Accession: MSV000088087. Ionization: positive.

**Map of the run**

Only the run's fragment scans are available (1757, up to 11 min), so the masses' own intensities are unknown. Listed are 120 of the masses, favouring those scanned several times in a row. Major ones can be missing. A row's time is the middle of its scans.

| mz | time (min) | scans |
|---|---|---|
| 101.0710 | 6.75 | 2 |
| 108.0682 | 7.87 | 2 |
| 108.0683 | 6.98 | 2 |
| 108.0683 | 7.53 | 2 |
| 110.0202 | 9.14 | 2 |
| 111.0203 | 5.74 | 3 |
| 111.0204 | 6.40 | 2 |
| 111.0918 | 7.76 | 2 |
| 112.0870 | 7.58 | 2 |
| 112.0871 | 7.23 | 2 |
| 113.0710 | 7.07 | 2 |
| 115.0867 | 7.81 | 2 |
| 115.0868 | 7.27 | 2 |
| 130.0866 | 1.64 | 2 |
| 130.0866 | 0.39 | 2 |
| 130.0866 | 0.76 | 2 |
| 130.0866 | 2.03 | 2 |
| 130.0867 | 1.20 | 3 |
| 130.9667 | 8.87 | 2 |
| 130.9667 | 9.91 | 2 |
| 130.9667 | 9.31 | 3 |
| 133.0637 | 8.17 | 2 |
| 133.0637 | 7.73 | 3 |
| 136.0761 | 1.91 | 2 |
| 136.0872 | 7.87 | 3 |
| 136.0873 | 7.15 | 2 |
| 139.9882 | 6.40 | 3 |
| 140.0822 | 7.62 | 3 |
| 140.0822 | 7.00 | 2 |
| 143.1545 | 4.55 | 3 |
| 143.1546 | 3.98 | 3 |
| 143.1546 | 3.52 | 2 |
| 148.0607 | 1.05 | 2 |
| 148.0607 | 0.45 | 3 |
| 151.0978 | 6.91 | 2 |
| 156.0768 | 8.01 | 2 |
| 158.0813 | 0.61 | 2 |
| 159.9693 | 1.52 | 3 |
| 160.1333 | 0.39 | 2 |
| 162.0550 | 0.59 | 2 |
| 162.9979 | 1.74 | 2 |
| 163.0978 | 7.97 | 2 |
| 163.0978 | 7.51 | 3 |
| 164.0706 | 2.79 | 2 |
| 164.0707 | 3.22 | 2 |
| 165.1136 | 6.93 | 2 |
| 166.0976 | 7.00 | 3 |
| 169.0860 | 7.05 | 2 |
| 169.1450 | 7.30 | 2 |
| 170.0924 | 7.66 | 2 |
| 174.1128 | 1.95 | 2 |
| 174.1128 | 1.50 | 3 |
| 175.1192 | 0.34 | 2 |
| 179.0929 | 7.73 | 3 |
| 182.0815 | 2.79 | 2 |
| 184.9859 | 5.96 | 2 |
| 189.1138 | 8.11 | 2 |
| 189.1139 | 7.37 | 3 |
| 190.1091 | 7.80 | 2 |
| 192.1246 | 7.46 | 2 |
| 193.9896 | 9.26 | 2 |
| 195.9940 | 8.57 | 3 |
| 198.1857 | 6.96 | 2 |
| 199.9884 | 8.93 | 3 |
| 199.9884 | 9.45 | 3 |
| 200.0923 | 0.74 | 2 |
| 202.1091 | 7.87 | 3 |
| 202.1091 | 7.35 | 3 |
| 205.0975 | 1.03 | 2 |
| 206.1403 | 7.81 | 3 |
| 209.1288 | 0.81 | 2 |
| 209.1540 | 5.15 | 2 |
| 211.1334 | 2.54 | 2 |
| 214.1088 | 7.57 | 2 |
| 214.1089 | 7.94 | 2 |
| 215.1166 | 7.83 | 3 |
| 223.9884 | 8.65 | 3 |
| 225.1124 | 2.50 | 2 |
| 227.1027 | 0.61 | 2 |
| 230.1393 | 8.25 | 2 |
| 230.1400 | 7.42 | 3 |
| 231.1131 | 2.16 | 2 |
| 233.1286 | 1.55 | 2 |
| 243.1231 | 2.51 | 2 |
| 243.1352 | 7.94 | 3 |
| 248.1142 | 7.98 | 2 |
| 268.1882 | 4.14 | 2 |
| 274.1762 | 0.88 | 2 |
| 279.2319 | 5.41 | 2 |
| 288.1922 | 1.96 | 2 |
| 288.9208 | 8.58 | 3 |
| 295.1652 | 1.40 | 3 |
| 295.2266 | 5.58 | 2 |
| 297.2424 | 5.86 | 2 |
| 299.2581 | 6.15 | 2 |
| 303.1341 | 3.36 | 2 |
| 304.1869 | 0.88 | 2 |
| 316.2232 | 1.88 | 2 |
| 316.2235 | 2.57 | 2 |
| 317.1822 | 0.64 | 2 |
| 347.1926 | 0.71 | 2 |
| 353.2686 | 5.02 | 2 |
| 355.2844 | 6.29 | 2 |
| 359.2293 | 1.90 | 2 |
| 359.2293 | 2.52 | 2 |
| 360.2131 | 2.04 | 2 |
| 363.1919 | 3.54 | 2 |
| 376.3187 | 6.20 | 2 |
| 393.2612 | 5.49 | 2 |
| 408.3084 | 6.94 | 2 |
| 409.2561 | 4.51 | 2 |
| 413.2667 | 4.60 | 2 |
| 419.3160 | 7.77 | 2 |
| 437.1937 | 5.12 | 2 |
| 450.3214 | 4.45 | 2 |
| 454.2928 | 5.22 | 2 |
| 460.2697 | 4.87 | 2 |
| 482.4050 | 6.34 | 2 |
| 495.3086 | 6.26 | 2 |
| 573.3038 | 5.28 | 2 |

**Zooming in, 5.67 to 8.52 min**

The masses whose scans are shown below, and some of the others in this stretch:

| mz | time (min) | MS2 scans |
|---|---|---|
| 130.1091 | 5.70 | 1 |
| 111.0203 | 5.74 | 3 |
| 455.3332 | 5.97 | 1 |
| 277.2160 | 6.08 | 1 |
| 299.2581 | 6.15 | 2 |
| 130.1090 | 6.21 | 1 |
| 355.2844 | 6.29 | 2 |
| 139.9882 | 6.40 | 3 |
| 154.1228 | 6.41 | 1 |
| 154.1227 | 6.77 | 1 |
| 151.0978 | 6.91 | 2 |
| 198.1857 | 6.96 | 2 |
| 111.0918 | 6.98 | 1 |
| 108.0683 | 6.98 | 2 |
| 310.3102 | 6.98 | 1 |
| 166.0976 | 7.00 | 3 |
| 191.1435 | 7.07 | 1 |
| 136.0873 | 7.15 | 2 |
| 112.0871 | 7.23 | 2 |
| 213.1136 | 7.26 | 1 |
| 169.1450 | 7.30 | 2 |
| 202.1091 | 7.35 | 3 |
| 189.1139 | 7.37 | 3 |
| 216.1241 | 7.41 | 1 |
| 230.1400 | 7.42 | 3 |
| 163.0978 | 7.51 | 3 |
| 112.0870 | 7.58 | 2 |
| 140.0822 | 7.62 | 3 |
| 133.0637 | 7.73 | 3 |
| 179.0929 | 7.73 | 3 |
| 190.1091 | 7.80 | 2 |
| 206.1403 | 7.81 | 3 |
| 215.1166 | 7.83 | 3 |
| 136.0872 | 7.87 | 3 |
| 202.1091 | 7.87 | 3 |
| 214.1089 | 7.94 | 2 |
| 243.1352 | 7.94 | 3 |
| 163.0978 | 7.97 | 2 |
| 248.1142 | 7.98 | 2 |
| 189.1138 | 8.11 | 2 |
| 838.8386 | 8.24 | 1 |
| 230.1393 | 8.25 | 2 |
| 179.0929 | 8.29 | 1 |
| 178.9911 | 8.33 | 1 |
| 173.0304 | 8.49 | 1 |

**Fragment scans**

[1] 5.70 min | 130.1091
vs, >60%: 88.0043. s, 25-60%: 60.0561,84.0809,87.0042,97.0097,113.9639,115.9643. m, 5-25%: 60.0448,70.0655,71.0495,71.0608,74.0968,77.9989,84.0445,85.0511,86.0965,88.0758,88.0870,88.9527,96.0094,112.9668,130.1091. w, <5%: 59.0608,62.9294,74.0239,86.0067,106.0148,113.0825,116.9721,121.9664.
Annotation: Ion formula probably C4H12N5+. Some main peaks are unassigned, so the spectrum may be mixed.

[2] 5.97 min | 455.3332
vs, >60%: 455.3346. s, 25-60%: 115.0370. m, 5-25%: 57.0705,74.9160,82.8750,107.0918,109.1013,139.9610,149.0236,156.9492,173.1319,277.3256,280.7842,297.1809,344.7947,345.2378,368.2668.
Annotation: The ion is C24H48NaO6+. This scan alone may not settle the call.

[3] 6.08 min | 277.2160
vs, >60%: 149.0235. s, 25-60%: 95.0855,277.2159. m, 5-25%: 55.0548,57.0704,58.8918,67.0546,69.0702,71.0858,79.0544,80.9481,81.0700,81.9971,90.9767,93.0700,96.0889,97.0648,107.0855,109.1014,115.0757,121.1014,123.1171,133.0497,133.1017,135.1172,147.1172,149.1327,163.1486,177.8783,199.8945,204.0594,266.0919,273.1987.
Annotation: The ion is C18H29O2+.
Peak assignments:
  277.2159 C18H29O2+ precursor
  163.1486 C12H19+ loss of C6H10O2
  149.1327 C11H17+ loss of C7H12O2
  147.1172 C11H15+ loss of C7H14O2
  135.1172 C10H15+ loss of C8H14O2
  133.1017 C10H13+ loss of C8H16O2
  123.1171 C9H15+ loss of C9H14O2
  121.1014 C9H13+ loss of C9H16O2
  115.0757 C6H11O2+ loss of C12H18
  109.1014 C8H13+ loss of C10H16O2
  107.0855 C8H11+ loss of C10H18O2
  97.0648 C6H9O+ loss of C12H20O
  95.0855 C7H11+ loss of C11H18O2
  93.0700 C7H9+ loss of C11H20O2
  81.0700 C6H9+ loss of C12H20O2
  79.0544 C6H7+ loss of C12H22O2
  71.0858 C5H11+
  69.0702 C5H9+
  67.0546 C5H7+
  57.0704 C4H9+
  55.0548 C4H7+

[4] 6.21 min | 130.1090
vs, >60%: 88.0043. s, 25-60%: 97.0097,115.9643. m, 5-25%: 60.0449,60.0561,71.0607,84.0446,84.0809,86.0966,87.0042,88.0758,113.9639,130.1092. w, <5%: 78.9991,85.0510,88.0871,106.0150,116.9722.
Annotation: Ion formula probably C4H12N5+. Some main peaks are unassigned, so the spectrum may be mixed.

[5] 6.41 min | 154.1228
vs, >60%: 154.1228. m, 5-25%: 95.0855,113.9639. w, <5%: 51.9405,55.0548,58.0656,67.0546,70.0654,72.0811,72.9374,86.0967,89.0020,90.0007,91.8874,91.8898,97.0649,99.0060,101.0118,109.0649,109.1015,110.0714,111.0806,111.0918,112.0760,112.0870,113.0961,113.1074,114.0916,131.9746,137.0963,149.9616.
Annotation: Ion C9H16NO+, likely [M+H]+ of C9H15NO; structure open.

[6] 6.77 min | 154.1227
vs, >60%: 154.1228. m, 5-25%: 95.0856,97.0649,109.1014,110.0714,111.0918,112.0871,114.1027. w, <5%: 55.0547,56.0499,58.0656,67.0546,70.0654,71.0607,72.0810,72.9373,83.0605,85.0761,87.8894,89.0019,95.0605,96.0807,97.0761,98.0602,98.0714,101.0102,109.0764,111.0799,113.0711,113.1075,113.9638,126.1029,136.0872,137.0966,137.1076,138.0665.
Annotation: Ion formula probably C9H16NO+.

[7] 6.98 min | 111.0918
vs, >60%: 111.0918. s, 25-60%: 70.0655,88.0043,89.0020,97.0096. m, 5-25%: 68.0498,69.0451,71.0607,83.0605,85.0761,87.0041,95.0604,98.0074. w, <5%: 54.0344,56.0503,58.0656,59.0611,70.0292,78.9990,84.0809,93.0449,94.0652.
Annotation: The ion is C6H11N2+.

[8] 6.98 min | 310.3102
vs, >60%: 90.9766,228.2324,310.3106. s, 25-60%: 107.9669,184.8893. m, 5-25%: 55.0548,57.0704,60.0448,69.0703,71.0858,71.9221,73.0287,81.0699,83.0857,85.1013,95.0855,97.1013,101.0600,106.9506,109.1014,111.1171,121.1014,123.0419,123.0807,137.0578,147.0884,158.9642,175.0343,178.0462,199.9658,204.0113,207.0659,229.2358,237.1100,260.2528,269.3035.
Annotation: Tentatively N-cyclohexyltetradecanamide, CCCCCCCCCCCCCC(=O)NC1CCCCC1 or a related isomer (C20H39NO, [M+H]+).

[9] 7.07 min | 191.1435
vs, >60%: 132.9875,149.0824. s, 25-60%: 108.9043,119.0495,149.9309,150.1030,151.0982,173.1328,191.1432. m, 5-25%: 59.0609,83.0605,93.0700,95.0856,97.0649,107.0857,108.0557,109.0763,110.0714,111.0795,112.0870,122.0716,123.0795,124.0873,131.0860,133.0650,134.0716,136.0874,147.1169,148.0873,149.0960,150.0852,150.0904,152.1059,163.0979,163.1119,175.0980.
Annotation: Ion formula probably C13H19O+.

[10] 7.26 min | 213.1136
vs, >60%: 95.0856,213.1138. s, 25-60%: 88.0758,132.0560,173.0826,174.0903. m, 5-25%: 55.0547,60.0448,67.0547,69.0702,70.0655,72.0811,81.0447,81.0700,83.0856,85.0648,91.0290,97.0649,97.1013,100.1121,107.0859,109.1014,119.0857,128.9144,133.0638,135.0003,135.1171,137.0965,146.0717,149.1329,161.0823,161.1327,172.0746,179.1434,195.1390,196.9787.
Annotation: Tentative formulas, best first: C12H13N4+, score 0.75. The first would be C12H12N4 as [M+H]+. Under C12H13N4+: assigned ions: 173.0826 C9H9N4+, 161.0823 C8H9N4+, 146.0717 C8H8N3+, 132.0560 C7H6N3+, 119.0857 C9H11+, 107.0859 C8H11+, 91.0290 C5H3N2+, 81.0700 C6H9+, 81.0447 C4H5N2+, 70.0655 C4H8N+, 69.0702 C5H9+, 67.0547 C5H7+, 55.0547 C4H7+.

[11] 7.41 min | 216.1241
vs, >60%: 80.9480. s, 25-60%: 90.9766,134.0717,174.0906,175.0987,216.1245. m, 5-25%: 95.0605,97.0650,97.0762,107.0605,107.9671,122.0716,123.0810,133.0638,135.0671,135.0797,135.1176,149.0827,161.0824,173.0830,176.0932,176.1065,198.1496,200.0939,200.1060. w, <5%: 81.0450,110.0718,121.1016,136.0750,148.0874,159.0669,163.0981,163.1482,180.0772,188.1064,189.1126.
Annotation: Ion formula probably C11H14N5+. This spectrum alone may not be enough to confirm it.

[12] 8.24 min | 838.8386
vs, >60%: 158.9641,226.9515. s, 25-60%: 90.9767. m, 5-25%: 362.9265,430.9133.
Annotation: Likely salt cluster ion. This scan alone may not settle the call.

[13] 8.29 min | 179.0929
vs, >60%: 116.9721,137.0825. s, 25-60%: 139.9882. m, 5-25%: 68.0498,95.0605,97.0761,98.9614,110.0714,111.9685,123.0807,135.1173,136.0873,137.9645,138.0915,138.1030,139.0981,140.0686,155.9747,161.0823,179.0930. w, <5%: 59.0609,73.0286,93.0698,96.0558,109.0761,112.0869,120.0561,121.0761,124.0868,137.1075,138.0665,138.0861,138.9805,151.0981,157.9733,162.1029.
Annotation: The ion is C8H11N4O+. This scan alone may not settle the call. Some main peaks are unassigned, so the spectrum may be mixed.

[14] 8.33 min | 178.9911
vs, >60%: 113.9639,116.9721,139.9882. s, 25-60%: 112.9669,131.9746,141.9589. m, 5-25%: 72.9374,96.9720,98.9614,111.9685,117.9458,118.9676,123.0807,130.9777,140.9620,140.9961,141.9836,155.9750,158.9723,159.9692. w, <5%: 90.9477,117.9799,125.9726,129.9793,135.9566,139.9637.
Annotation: Likely inorganic or metal-containing ion.

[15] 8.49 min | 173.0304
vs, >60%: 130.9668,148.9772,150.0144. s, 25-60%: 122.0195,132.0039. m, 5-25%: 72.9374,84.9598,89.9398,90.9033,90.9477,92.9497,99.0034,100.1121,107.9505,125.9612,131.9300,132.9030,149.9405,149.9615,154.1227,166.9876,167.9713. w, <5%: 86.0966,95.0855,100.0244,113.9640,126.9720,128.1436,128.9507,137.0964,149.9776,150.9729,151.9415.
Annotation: Likely inorganic or metal-containing ion.

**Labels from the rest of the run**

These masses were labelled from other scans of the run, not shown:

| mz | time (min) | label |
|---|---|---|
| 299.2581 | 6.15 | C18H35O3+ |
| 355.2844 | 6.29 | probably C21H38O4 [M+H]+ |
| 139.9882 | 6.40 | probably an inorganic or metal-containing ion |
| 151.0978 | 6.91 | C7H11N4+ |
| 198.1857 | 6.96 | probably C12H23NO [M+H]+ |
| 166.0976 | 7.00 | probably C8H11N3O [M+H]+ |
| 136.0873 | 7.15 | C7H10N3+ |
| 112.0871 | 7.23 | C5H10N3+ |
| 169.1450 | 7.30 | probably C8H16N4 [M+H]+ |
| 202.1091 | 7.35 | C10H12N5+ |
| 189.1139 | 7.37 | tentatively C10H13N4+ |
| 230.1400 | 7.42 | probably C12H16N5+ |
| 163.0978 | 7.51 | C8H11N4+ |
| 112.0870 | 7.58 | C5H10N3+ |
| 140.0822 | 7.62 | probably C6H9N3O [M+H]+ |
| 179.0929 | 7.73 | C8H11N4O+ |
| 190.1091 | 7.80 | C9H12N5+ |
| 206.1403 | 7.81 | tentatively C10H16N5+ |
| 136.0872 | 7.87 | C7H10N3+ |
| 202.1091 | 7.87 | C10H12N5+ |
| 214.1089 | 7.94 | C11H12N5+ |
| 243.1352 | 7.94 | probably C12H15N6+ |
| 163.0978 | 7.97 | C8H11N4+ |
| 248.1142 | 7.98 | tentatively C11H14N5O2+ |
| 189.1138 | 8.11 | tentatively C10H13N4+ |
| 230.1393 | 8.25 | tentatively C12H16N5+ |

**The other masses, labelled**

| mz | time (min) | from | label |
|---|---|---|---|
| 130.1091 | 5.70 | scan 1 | tentatively C4H12N5+ (the spectrum may be mixed) |
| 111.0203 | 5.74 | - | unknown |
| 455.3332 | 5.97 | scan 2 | probably C24H48NaO6+ |
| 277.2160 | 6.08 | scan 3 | C18H29O2+ |
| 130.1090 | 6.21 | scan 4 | tentatively C4H12N5+ (the spectrum may be mixed) |
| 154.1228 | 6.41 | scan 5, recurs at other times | probably C9H15NO [M+H]+ (perhaps background, or a peak's tail) |
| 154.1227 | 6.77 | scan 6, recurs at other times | tentatively C9H16NO+ (perhaps background, or a peak's tail) |
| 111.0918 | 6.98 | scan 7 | probably C6H11N2+ |
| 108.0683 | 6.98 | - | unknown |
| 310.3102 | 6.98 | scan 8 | tentatively N-cyclohexyltetradecanamide or an isomer, C20H39NO [M+H]+, usually a lab contaminant |
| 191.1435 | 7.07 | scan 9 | tentatively C13H19O+ |
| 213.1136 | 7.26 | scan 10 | unknown |
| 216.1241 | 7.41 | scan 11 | tentatively C11H14N5+ |
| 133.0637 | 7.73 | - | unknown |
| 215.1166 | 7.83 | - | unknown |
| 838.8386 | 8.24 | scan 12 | probably a salt cluster ion |
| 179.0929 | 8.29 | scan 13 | probably C8H11N4O+ (the spectrum may be mixed) |
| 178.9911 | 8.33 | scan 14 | probably an inorganic or metal-containing ion |
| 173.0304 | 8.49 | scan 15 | probably an inorganic or metal-containing ion |